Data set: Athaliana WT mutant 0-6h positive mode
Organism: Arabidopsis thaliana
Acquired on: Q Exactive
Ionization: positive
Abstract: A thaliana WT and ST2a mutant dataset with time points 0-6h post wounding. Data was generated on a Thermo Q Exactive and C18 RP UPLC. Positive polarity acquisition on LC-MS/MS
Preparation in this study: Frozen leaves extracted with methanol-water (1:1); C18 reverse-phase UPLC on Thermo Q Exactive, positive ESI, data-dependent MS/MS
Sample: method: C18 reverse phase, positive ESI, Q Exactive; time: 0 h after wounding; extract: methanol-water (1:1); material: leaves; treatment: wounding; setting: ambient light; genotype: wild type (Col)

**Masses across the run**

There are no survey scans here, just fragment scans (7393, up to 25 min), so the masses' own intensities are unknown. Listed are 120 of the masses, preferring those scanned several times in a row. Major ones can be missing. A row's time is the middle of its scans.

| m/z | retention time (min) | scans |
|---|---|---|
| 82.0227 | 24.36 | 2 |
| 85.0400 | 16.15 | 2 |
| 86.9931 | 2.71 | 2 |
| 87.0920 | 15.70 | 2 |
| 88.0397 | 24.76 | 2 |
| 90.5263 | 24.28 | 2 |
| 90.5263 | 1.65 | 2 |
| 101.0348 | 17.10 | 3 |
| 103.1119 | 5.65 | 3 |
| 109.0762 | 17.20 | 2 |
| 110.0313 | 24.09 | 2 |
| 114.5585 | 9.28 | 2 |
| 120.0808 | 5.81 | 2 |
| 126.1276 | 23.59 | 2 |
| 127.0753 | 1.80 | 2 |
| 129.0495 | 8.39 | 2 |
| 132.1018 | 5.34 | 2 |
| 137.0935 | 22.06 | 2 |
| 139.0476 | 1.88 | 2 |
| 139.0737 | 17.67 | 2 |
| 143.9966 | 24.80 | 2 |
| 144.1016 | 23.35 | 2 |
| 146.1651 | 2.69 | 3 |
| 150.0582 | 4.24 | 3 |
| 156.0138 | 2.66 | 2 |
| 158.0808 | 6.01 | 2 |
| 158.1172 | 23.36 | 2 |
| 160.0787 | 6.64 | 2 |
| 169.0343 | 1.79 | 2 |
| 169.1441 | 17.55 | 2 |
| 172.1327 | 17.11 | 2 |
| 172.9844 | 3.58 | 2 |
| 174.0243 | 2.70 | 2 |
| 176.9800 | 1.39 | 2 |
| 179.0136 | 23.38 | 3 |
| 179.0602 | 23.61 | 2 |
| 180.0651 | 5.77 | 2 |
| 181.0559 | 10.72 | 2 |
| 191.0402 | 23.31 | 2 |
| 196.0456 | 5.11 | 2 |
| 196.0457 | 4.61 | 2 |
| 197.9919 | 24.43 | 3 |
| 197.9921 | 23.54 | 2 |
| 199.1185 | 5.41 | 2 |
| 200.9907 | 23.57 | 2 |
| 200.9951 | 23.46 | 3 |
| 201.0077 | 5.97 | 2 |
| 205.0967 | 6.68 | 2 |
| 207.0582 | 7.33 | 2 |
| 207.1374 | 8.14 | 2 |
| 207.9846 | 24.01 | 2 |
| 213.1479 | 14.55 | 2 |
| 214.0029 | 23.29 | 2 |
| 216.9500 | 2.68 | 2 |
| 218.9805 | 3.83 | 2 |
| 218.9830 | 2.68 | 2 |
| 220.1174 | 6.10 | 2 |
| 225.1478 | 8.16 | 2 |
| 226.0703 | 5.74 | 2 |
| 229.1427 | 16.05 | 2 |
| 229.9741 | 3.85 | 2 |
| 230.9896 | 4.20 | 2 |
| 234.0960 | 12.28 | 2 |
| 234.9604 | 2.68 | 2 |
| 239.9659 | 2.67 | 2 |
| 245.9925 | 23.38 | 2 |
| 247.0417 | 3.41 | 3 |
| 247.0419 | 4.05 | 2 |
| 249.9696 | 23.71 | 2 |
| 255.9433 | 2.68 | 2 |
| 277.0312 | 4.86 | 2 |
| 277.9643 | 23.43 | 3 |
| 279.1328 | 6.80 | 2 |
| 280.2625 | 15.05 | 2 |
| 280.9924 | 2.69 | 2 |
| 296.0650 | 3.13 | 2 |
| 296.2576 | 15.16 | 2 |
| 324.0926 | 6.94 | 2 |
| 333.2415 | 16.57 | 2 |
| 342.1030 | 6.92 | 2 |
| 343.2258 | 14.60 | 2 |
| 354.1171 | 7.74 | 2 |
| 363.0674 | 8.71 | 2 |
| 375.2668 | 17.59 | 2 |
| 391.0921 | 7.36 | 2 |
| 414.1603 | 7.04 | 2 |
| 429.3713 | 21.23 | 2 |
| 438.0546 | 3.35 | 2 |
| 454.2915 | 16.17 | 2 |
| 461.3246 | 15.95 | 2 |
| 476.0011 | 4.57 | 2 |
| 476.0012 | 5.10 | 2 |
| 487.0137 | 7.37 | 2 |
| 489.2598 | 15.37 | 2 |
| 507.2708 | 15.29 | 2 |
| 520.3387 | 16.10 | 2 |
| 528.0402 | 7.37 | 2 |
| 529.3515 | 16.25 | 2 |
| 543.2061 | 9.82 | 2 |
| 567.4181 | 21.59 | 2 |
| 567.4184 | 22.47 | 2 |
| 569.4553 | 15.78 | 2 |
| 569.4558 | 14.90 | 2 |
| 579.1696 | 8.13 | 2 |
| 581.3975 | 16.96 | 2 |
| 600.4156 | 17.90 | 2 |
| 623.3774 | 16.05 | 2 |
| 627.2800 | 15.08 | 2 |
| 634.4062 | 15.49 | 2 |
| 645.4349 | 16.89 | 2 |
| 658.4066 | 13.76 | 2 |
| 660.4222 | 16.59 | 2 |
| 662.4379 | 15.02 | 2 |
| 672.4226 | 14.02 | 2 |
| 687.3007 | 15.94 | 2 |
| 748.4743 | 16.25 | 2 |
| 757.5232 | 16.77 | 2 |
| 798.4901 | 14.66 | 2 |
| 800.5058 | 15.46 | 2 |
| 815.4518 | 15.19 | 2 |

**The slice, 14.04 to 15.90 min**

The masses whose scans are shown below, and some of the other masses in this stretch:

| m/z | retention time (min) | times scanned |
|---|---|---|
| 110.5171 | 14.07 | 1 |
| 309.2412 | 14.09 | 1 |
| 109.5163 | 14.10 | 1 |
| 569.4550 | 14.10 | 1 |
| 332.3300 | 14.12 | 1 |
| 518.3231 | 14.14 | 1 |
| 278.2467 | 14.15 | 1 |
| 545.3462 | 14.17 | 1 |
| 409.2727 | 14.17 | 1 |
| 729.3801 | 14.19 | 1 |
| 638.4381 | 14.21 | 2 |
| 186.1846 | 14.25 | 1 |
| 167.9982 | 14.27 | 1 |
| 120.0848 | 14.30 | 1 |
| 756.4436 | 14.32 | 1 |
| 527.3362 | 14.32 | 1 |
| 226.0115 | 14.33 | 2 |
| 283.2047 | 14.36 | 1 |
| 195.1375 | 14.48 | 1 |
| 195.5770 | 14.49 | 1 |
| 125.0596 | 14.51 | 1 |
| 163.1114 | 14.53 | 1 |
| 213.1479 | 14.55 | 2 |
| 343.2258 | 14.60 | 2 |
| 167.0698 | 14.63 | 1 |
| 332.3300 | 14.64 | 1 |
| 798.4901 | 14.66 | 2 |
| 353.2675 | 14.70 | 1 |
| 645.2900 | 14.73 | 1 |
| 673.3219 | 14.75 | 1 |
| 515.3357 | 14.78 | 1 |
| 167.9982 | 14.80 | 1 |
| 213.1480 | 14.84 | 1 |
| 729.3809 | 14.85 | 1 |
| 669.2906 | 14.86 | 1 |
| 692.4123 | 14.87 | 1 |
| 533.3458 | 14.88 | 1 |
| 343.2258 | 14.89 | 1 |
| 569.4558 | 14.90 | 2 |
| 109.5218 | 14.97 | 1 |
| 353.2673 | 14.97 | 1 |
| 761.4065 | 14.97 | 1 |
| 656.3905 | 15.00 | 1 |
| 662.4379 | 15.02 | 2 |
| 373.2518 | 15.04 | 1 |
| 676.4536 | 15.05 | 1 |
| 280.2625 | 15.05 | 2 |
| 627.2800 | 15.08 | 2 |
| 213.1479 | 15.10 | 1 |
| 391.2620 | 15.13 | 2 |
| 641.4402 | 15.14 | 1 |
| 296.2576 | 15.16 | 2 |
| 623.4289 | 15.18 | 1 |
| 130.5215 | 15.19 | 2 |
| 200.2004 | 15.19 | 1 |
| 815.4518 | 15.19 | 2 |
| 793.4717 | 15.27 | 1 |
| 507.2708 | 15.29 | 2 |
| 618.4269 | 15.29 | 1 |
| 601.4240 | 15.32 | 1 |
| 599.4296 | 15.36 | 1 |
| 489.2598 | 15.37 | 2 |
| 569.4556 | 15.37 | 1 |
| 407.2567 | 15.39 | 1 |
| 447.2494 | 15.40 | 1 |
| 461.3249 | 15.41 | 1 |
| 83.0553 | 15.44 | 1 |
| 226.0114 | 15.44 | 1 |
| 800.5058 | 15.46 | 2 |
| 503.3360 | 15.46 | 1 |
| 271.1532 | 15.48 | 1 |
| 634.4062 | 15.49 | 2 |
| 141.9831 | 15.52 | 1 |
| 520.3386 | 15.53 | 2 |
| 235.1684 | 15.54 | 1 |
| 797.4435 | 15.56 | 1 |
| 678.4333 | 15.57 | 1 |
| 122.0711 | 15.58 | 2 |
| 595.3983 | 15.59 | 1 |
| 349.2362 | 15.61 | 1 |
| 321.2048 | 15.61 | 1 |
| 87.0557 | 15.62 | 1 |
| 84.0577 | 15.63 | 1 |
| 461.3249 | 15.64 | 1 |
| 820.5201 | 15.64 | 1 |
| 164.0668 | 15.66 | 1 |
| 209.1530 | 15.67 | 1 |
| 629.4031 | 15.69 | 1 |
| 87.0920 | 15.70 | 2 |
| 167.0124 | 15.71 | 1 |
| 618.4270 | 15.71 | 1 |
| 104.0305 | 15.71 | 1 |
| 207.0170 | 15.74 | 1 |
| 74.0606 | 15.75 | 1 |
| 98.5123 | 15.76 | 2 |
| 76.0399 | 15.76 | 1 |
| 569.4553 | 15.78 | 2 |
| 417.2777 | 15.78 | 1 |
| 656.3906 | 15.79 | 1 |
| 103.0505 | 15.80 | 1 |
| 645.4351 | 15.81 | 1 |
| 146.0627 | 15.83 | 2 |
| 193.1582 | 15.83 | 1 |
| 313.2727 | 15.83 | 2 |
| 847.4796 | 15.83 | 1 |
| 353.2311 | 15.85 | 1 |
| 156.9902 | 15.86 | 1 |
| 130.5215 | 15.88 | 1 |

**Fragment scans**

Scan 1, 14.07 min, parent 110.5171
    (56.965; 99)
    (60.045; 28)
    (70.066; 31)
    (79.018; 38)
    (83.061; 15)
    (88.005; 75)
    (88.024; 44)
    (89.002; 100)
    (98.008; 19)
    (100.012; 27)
No confident match or formula.

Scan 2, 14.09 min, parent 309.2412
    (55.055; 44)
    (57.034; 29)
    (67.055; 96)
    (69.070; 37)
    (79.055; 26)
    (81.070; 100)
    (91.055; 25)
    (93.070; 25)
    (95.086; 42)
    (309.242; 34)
Tentatively the lipid MG 16:2 (C19H34O4, [M+H-H2O]+). Estimated probability 0.58.
Assigned peaks:
  55.055 C4H7+
  57.034 C3H5O+
  67.055 C5H7+
  69.070 C5H9+
  79.055 C6H7+
  81.070 C6H9+
  91.055 C7H7+
  93.070 C7H9+
  95.086 C7H11+
  309.242 precursor

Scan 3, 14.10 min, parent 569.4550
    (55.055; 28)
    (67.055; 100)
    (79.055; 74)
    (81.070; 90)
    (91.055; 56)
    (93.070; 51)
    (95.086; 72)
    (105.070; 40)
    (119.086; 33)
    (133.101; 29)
Best ion formula, uncertain: C37H61O4+.
Assigned peaks:
  55.055 C4H7+
  67.055 C5H7+
  79.055 C6H7+
  81.070 C6H9+
  91.055 C7H7+
  93.070 C7H9+
  95.086 C7H11+
  105.070 C8H9+
  119.086 C9H11+
  133.101 C10H13+

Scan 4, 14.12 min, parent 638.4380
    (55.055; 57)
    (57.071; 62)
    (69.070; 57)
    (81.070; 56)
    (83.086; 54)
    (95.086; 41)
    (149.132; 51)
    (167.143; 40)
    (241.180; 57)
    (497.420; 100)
Composition C32H65NO9P+; not identified further. Estimated probability 0.99.
Assigned peaks:
  55.055 C4H7+
  57.071 C4H9+
  69.070 C5H9+
  81.070 C6H9+
  83.086 C6H11+
  95.086 C7H11+
  149.132 C11H17+
  167.143 C11H19O+
  497.420 C30H57O5+

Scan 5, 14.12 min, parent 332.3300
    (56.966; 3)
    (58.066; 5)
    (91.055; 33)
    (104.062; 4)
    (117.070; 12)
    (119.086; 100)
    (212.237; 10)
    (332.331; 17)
Best ion formula, uncertain: C23H42N+. Estimated probability 0.79.
Assigned peaks:
  58.066 C3H8N+
  91.055 C7H7+
  117.070 C9H9+
  119.086 C9H11+
  212.237 C14H30N+
  332.331 precursor

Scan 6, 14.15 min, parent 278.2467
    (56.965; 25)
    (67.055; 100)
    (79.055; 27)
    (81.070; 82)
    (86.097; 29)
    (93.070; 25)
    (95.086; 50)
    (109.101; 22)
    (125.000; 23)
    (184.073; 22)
Tentatively the lipid FA 18:3 amide (C18H31NO, [M+H]+). Estimated probability 0.53.
Assigned peaks:
  67.055 C5H7+
  79.055 C6H7+
  81.070 C6H9+
  86.097 C5H12N+
  93.070 C7H9+
  95.086 C7H11+
  109.101 C8H13+

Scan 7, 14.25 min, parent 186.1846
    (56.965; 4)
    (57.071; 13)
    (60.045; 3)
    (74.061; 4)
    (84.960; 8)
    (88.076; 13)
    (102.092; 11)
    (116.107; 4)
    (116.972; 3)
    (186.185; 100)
Best ion formula, uncertain: C11H24NO+. This spectrum alone may not be enough to confirm it. Estimated probability 0.68.
Assigned peaks:
  57.071 C4H9+
  60.045 C2H6NO+
  74.061 C3H8NO+
  88.076 C4H10NO+ (loss of C7H14)
  102.092 C5H12NO+ (loss of C6H12)
  116.107 C6H14NO+ (loss of C5H10)
  186.185 precursor
Possible structures for C11H23NO [M+H]+ (probability):
  undecanamide, CCCCCCCCCCC(N)=O (0.22)
  none of these (0.78)

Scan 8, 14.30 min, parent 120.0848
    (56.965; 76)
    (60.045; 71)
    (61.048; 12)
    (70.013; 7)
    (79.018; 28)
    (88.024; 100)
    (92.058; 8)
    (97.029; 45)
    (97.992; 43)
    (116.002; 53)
Unknown.

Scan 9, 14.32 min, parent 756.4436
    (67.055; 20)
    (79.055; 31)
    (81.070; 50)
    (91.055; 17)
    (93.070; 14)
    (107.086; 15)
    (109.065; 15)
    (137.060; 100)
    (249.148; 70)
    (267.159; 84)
Fragments with one fitting formula: 109.065 C7H9O+, 107.086 C8H11+, 93.070 C7H9+, 91.055 C7H7+, 81.070 C6H9+, 79.055 C6H7+, 67.055 C5H7+. Commonly read as 91.055 (benzyl or tropylium), though other structures fit.

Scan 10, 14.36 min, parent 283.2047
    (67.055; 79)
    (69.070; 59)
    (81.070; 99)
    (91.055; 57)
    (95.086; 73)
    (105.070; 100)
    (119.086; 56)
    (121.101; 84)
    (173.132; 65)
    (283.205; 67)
Composition C20H27O+; not identified further. Estimated probability 1.00.
Assigned peaks:
  67.055 C5H7+
  69.070 C5H9+
  81.070 C6H9+
  91.055 C7H7+
  95.086 C7H11+
  105.070 C8H9+
  119.086 C9H11+
  121.101 C9H13+
  173.132 C13H17+
  283.205 precursor

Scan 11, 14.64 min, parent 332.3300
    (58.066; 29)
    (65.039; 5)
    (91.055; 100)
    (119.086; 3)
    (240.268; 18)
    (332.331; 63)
Composition C23H42N+; not identified further. Estimated probability 1.00. Likely class: Benzene and substituted derivatives.
Assigned peaks:
  58.066 C3H8N+
  65.039 C5H5+
  91.055 C7H7+
  240.268 C16H34N+ (loss of C7H8)
  332.331 precursor

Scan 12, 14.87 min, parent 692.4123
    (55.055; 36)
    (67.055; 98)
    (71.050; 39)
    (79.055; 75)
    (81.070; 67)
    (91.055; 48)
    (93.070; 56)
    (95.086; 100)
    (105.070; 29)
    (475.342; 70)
Fragments with one fitting formula: 105.070 C8H9+, 95.086 C7H11+, 93.070 C7H9+, 91.055 C7H7+, 81.070 C6H9+, 79.055 C6H7+, 71.050 C4H7O+, 67.055 C5H7+, 55.055 C4H7+. Commonly read as 91.055 (benzyl or tropylium), though other structures fit.

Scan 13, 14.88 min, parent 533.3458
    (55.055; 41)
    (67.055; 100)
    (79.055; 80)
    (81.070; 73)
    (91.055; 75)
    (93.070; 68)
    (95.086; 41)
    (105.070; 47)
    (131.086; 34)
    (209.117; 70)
Best ion formula, uncertain: C31H49O7+. Estimated probability 0.81.
Assigned peaks:
  55.055 C4H7+
  67.055 C5H7+
  79.055 C6H7+
  81.070 C6H9+
  91.055 C7H7+
  93.070 C7H9+
  95.086 C7H11+
  105.070 C8H9+
  131.086 C10H11+
  209.117 C12H17O3+

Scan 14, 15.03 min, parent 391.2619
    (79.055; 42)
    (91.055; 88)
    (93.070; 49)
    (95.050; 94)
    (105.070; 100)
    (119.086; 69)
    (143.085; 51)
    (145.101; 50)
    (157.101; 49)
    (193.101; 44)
The ion is best explained as C27H35O2+.
Assigned peaks:
  79.055 C6H7+
  91.055 C7H7+
  93.070 C7H9+
  95.050 C6H7O+
  105.070 C8H9+
  119.086 C9H11+
  143.085 C11H11+
  145.101 C11H13+
  157.101 C12H13+
  193.101 C15H13+

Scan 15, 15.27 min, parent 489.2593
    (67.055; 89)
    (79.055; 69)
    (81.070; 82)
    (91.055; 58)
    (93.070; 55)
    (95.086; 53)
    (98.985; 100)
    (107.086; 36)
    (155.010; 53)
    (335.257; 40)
Best ion formula, uncertain: C24H42O8P+. Estimated probability 0.52.
Assigned peaks:
  67.055 C5H7+
  79.055 C6H7+
  81.070 C6H9+
  91.055 C7H7+
  93.070 C7H9+
  95.086 C7H11+
  98.985 H4O4P+
  107.086 C8H11+
  155.010 C3H8O5P+

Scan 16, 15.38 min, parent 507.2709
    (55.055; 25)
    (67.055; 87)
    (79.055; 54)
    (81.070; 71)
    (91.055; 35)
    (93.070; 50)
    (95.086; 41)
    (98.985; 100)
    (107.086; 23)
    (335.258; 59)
Probably LPG 18:3, C24H43O9P, as [M+H]+. Estimated probability 0.89.
Assigned peaks:
  55.055 C4H7+
  67.055 C5H7+
  79.055 C6H7+
  81.070 C6H9+
  91.055 C7H7+
  93.070 C7H9+
  95.086 C7H11+
  98.985 H4O4P+
  107.086 C8H11+

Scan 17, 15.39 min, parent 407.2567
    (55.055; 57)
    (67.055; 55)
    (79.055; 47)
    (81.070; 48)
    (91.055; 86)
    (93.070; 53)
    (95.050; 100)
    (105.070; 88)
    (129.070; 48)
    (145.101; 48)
Best formula C27H34O3 as [M+H]+; not identified further.
Assigned peaks:
  55.055 C4H7+
  67.055 C5H7+
  79.055 C6H7+
  81.070 C6H9+
  91.055 C7H7+
  93.070 C7H9+
  95.050 C6H7O+
  105.070 C8H9+
  129.070 C10H9+
  145.101 C11H13+

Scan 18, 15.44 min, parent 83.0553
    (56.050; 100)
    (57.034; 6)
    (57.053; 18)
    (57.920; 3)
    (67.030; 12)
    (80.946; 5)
No confident match or formula.

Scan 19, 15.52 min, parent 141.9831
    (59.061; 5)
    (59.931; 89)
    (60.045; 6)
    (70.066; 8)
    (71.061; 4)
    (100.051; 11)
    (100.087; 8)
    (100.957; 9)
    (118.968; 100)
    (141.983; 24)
No annotation.

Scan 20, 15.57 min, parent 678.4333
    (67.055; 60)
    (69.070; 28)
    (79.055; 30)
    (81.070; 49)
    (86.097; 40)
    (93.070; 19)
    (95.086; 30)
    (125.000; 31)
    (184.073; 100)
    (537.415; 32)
Formula candidates: C34H65NO10P+ 0.62. Under C34H65NO10P+: fragment formulas: 537.415 C32H57O6+, 184.073 C5H15NO4P+, 125.000 C2H6O4P+, 95.086 C7H11+, 93.070 C7H9+, 86.097 C5H12N+, 81.070 C6H9+, 79.055 C6H7+, 69.070 C5H9+, 67.055 C5H7+.

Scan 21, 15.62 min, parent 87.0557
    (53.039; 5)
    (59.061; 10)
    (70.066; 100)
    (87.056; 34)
Precursor loses CO to 59.061. Fragments with one fitting formula: 59.061 C2H7N2+.

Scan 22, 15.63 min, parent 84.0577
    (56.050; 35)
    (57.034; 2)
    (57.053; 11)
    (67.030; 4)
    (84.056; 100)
Ion C3H6N3+, likely [M+H]+ of C3H5N3; structure open.

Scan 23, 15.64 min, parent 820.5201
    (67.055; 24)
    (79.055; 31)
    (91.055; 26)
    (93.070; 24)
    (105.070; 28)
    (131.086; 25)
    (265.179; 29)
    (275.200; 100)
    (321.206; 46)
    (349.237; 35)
Ion C45H74NO12+, likely [M+NH4]+ of C45H70O12; structure open. Estimated probability 0.72.
Assigned peaks:
  67.055 C5H7+
  79.055 C6H7+
  91.055 C7H7+
  93.070 C7H9+
  105.070 C8H9+
  131.086 C10H11+
  275.200 C18H27O2+
  321.206 C19H29O4+

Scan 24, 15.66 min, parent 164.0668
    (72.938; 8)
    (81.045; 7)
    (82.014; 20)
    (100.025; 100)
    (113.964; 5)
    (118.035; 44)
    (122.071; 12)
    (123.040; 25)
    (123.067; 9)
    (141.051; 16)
Unknown.

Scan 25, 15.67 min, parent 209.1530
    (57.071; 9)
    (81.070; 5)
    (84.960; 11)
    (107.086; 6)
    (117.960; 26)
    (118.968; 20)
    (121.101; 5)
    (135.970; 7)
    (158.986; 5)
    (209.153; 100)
Best ion formula, uncertain: C13H21O2+.

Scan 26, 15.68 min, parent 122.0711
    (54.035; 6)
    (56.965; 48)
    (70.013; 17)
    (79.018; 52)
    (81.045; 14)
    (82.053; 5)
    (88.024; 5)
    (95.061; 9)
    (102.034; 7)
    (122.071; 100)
Composition C6H8N3+; not identified further. A better scan would help confirm this. Much of the strong signal is not assigned to this ion.

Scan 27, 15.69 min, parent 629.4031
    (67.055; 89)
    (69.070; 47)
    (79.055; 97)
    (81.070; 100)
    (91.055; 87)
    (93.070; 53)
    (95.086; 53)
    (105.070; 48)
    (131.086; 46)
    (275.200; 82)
Ion C37H57O8+, likely [M+H]+ of C37H56O8; structure open. Estimated probability 0.75.
Assigned peaks:
  67.055 C5H7+
  69.070 C5H9+
  79.055 C6H7+
  81.070 C6H9+
  91.055 C7H7+
  93.070 C7H9+
  95.086 C7H11+
  105.070 C8H9+
  131.086 C10H11+
  275.200 C18H27O2+

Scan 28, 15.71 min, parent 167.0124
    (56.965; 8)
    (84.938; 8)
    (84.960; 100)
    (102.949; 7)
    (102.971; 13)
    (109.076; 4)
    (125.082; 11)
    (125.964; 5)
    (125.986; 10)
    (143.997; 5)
Reads as inorganic or metal-containing ion. Estimated probability 0.80.

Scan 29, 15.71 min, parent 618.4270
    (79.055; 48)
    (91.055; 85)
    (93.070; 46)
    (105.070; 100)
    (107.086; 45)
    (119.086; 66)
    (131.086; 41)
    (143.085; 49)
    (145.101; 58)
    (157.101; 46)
Formula candidates: C36H61NO5P+ 0.26. Fragments with one fitting formula: 157.101 C12H13+, 145.101 C11H13+, 143.085 C11H11+, 131.086 C10H11+, 119.086 C9H11+, 107.086 C8H11+, 105.070 C8H9+, 93.070 C7H9+, 91.055 C7H7+, 79.055 C6H7+. Commonly read as 91.055 (benzyl or tropylium), though other structures fit.

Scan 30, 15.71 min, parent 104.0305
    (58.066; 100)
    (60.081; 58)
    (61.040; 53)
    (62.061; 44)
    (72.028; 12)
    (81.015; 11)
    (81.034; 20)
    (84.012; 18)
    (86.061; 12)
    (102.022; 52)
No confident match or formula.

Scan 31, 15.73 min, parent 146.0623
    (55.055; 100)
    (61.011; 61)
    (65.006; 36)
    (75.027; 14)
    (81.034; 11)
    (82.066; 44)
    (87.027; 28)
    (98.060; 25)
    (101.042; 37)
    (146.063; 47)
[M+H]+ of C6H11NOS; best candidate, uncertain: 5-methylsulfinylpentyl nitrile, C[S+]([O-])CCCCC#N. Estimated probability 0.66. Likely class: Sulfoxides.
Assigned peaks:
  55.055 C4H7+ (loss of C2H5NOS)
  61.011 C2H5S+ (loss of C4H7NO)
  65.006 CH5OS+ (loss of C5H7N)
  75.027 C3H7S+ (loss of C3H5NO)
  81.034 C5H5O+
  82.066 C5H8N+ (loss of CH4OS)
  87.027 C4H7S+ (loss of C2H5NO)
  98.060 C5H8NO+ (loss of CH4S)
  101.042 C5H9S+ (loss of CH3NO)
  146.063 precursor
Possible structures for C6H11NOS [M+H]+ (probability):
  5-methylsulfinylpentyl nitrile, C[S+]([O-])CCCCC#N (0.66)
  none of these (0.34)

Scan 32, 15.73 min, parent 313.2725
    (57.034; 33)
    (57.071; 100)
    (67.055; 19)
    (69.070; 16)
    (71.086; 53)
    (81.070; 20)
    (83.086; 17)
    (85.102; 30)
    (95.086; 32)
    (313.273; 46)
Tentatively the lipid MG 16:0 (C19H38O4, [M+H-H2O]+). Estimated probability 0.66.
Assigned peaks:
  57.034 C3H5O+
  57.071 C4H9+
  67.055 C5H7+
  69.070 C5H9+
  71.086 C5H11+
  81.070 C6H9+
  83.086 C6H11+
  85.102 C6H13+
  95.086 C7H11+
  313.273 precursor

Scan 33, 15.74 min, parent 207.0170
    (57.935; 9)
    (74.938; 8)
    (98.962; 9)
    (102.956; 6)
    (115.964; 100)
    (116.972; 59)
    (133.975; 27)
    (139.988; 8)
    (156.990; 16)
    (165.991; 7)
Reads as inorganic or metal-containing ion. Estimated probability 0.80.

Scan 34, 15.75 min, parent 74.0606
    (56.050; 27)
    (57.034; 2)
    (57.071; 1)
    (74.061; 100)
Best ion formula, uncertain: C3H8NO+. Estimated probability 0.89.
Assigned peaks:
  56.050 C3H6N+ (loss of H2O)
  57.034 C3H5O+ (loss of NH3)
  74.061 precursor
Possible structures for C3H7NO [M+H]+ (probability):
  2-aminoprop-2-en-1-ol, C=C(N)CO (0.15)
  N-Methylacetamide, CNC(C)=O (0.11)
  Propanamide, CCC(N)=O (0.09)
  3-aminoprop-2-en-1-ol, NC=CCO (0.08)
  Aminoacetone, CC(=O)CN (0.07)
  none of these (0.50)

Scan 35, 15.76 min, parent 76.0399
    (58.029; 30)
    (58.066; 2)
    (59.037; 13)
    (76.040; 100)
Best ion formula, uncertain: C2H6NO2+. Estimated probability 0.67.
Assigned peaks:
  58.029 C2H4NO+ (loss of H2O)
  76.040 precursor
Possible structures for C2H5NO2 [M+H]+ (probability):
  N,N-dihydroxyethenamine, C=CN(O)O (0.11)
  Glycine, NCC(=O)O (0.08)
  Nitroethane, CC[N+](=O)[O-] (0.06)
  2-hydroxyacetamide, NC(=O)CO (0.05)
  Acetohydroxamic acid, CC(=O)NO (0.04)
  none of these (0.66)

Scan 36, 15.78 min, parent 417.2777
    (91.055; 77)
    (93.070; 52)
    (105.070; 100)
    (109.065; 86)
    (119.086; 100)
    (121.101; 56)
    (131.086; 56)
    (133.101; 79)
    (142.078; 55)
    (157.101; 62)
Best ion formula, uncertain: C29H37O2+. Estimated probability 0.77.
Assigned peaks:
  91.055 C7H7+
  93.070 C7H9+
  105.070 C8H9+
  109.065 C7H9O+
  119.086 C9H11+
  121.101 C9H13+
  131.086 C10H11+
  133.101 C10H13+
  142.078 C11H10+•
  157.101 C12H13+

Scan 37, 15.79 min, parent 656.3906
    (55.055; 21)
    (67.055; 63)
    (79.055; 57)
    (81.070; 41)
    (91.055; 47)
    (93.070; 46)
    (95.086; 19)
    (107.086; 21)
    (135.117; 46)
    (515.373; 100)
Best ion formula, uncertain: C34H59NO9P+. Estimated probability 0.67.
Assigned peaks:
  55.055 C4H7+
  67.055 C5H7+
  79.055 C6H7+
  81.070 C6H9+
  91.055 C7H7+
  93.070 C7H9+
  95.086 C7H11+
  107.086 C8H11+
  135.117 C10H15+

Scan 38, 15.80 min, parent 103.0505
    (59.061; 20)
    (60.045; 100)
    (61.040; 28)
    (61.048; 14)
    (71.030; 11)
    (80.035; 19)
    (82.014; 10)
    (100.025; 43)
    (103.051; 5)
Ion C3H7N2O2+, likely [M+H]+ of C3H6N2O2; structure open. Estimated probability 0.83.
Assigned peaks:
  59.061 C2H7N2+ (loss of CO2)
  60.045 C2H6NO+ (loss of HNCO)
  103.051 precursor
Possible structures for C3H6N2O2 [M+H]+ (probability):
  Cycloserine, NC1CONC1=O (0.34)
  3-Amino-2-oxazolidone, NN1CCOC1=O (0.05)
  none of these (0.61)

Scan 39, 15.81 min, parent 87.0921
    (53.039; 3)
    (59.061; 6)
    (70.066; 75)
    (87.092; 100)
Ion C4H11N2+, likely [M+H]+ of C4H10N2; structure open. Estimated probability 0.87.
Assigned peaks:
  59.061 C2H7N2+ (loss of C2H4)
  70.066 C4H8N+ (loss of NH3)
  87.092 precursor

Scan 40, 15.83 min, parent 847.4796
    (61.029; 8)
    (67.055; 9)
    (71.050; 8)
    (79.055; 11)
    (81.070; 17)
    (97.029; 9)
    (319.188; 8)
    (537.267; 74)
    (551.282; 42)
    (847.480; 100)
Ion C44H72NaO14+, likely [M+Na]+ of C44H72O14; structure open. Estimated probability 0.77.
Assigned peaks:
  61.029 C2H5O2+
  67.055 C5H7+
  71.050 C4H7O+
  79.055 C6H7+
  81.070 C6H9+
  97.029 C5H5O2+
  319.188 C17H28NaO4+
  537.267 C26H42NaO10+
  551.282 C27H44NaO10+
  847.480 precursor

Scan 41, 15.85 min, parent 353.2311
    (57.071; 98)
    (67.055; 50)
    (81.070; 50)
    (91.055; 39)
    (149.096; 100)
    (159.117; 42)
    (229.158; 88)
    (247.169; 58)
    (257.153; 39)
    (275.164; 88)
Ion C20H33O5+, likely [M+H]+ of C20H32O5; structure open. Estimated probability 0.84.
Assigned peaks:
  57.071 C4H9+
  67.055 C5H7+
  81.070 C6H9+
  91.055 C7H7+
  149.096 C10H13O+
  159.117 C12H15+
  247.169 C16H23O2+
  257.153 C17H21O2+

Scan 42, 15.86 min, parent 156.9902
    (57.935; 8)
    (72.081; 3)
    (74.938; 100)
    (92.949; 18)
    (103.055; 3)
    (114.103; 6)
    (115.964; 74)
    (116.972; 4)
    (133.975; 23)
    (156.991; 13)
Reads as inorganic or metal-containing ion. Estimated probability 0.80.

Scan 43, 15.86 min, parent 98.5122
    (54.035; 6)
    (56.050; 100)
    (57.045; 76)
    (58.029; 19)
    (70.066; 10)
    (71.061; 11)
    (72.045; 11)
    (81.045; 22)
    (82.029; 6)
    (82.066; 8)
No annotation.

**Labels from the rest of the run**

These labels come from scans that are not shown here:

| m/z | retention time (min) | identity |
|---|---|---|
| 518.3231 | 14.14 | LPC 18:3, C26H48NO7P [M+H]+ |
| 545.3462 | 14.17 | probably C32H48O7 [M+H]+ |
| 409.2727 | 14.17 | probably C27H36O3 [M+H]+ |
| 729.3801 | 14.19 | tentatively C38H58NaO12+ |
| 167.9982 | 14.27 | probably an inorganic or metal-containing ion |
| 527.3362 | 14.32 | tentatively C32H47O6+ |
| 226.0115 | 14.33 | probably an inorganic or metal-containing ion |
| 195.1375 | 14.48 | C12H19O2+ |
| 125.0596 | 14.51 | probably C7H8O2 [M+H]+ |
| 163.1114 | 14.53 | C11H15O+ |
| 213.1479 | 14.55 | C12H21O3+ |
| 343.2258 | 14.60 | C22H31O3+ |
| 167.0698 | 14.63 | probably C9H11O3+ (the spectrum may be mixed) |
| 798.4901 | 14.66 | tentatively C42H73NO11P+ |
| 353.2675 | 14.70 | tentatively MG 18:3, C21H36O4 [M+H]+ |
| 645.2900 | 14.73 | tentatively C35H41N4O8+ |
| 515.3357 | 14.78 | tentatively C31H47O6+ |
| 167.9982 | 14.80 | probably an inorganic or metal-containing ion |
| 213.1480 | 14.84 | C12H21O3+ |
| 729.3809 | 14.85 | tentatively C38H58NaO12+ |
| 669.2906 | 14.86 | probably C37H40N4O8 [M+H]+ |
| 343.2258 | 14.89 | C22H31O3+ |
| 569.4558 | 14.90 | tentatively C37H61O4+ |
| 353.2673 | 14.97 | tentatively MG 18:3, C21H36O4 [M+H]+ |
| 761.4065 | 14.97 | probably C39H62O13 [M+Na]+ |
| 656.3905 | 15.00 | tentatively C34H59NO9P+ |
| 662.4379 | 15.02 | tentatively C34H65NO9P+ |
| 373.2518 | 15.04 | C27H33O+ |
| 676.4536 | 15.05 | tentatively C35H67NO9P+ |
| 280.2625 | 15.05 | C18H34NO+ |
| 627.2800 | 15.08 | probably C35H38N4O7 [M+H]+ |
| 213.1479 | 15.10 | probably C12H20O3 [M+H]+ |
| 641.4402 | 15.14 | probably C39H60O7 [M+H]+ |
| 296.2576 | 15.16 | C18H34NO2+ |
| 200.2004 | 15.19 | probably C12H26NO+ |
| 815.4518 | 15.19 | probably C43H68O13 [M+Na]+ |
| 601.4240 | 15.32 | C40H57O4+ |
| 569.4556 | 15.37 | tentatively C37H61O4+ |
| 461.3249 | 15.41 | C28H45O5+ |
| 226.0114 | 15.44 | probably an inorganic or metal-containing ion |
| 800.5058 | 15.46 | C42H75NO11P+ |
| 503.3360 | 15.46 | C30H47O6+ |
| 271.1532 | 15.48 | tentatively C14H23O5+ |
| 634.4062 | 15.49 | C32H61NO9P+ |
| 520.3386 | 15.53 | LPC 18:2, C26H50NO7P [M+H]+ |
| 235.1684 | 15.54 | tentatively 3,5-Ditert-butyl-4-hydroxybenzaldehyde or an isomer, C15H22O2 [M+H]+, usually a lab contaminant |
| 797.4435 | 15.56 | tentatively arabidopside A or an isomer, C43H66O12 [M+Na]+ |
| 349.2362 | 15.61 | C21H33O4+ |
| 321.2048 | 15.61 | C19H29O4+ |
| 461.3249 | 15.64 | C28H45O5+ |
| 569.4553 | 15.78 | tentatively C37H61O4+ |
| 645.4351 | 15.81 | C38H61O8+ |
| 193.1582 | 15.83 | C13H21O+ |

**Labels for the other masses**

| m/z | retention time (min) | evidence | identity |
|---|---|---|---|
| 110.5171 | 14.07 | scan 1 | no label |
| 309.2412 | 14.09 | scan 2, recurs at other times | tentatively MG 16:2, C19H34O4 [M+H-H2O]+ (perhaps background, or a peak's tail) |
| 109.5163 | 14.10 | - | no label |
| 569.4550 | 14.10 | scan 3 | tentatively C37H61O4+ |
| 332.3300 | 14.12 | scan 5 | tentatively C23H42N+ |
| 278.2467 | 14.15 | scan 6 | tentatively FA 18:3 amide, C18H31NO [M+H]+ |
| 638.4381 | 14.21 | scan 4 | C32H65NO9P+ |
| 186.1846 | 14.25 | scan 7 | tentatively C11H24NO+ |
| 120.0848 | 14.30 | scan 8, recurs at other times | no label (perhaps background, or a peak's tail) |
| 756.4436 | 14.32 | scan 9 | no label |
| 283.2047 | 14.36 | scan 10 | C20H27O+ |
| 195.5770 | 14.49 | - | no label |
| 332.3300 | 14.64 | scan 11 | C23H42N+ |
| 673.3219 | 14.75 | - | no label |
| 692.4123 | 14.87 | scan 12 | no label |
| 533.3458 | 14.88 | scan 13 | tentatively C31H49O7+ |
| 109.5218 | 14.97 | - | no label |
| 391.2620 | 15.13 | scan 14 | C27H35O2+ |
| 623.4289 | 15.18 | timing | probably [M+H-H2O]+ of the molecule that gives 641.4402 (C39H60O7) |
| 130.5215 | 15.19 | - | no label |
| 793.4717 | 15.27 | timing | probably [M+H]+ of the molecule that gives 815.4518 (C43H68O13) |
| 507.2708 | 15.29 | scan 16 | likely LPG 18:3, C24H43O9P [M+H]+ |
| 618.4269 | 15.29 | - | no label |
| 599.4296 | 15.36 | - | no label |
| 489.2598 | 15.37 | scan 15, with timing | probably [M+H-H2O]+ of the molecule that gives 507.2708 (likely LPG 18:3) |
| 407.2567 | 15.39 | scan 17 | probably C27H34O3 [M+H]+ |
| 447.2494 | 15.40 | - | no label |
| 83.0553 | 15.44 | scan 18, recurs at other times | no label (perhaps background, or a peak's tail) |
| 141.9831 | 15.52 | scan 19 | no label |
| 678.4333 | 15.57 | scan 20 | no label |
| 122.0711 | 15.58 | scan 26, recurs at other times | probably C6H8N3+ (the spectrum may be mixed) (perhaps background, or a peak's tail) |
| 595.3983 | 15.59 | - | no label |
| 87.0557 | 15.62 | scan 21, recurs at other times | no label (perhaps background, or a peak's tail) |
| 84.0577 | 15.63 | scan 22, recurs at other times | probably C3H5N3 [M+H]+ (perhaps background, or a peak's tail) |
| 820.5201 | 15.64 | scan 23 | probably C45H70O12 [M+NH4]+ |
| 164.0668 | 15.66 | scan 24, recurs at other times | no label (perhaps background, or a peak's tail) |
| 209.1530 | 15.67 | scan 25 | tentatively C13H21O2+ |
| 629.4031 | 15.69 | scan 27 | probably C37H56O8 [M+H]+ |
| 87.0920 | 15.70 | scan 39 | probably C4H10N2 [M+H]+ |
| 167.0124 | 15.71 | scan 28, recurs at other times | probably an inorganic or metal-containing ion (perhaps background, or a peak's tail) |
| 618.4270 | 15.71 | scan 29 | no label |
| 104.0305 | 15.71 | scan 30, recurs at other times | no label (perhaps background, or a peak's tail) |
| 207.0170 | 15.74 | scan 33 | probably an inorganic or metal-containing ion |
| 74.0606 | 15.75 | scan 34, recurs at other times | tentatively C3H8NO+ (perhaps background, or a peak's tail) |
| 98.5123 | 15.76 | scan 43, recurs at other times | no label (perhaps background, or a peak's tail) |
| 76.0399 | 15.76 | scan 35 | tentatively C2H6NO2+ |
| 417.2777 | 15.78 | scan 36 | tentatively C29H37O2+ |
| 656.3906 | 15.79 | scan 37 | tentatively C34H59NO9P+ |
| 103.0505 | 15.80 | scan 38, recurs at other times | probably C3H6N2O2 [M+H]+ (perhaps background, or a peak's tail) |
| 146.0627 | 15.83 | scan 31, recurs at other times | tentatively 5-methylsulfinylpentyl nitrile, C6H11NOS [M+H]+ (perhaps background, or a peak's tail) |
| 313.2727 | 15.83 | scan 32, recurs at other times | tentatively MG 16:0, C19H38O4 [M+H-H2O]+ (perhaps background, or a peak's tail) |
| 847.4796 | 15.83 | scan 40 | probably C44H72O14 [M+Na]+ |
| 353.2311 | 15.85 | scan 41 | probably C20H32O5 [M+H]+ |
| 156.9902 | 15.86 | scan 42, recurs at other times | probably an inorganic or metal-containing ion (perhaps background, or a peak's tail) |
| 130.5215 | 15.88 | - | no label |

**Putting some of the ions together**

- At 15.14 min, 2 masses probably come from one molecule, C39H60O7: 641.4402 [M+H]+ and 623.4289 [M+H-H2O]+.
- At 15.19 min, 2 masses probably come from one molecule, C43H68O13: 815.4518 [M+Na]+ and 793.4717 [M+H]+.
- At 15.29 min, 2 masses probably come from one molecule, likely LPG 18:3 (C24H43O9P): 507.2708 [M+H]+ and 489.2598 [M+H-H2O]+.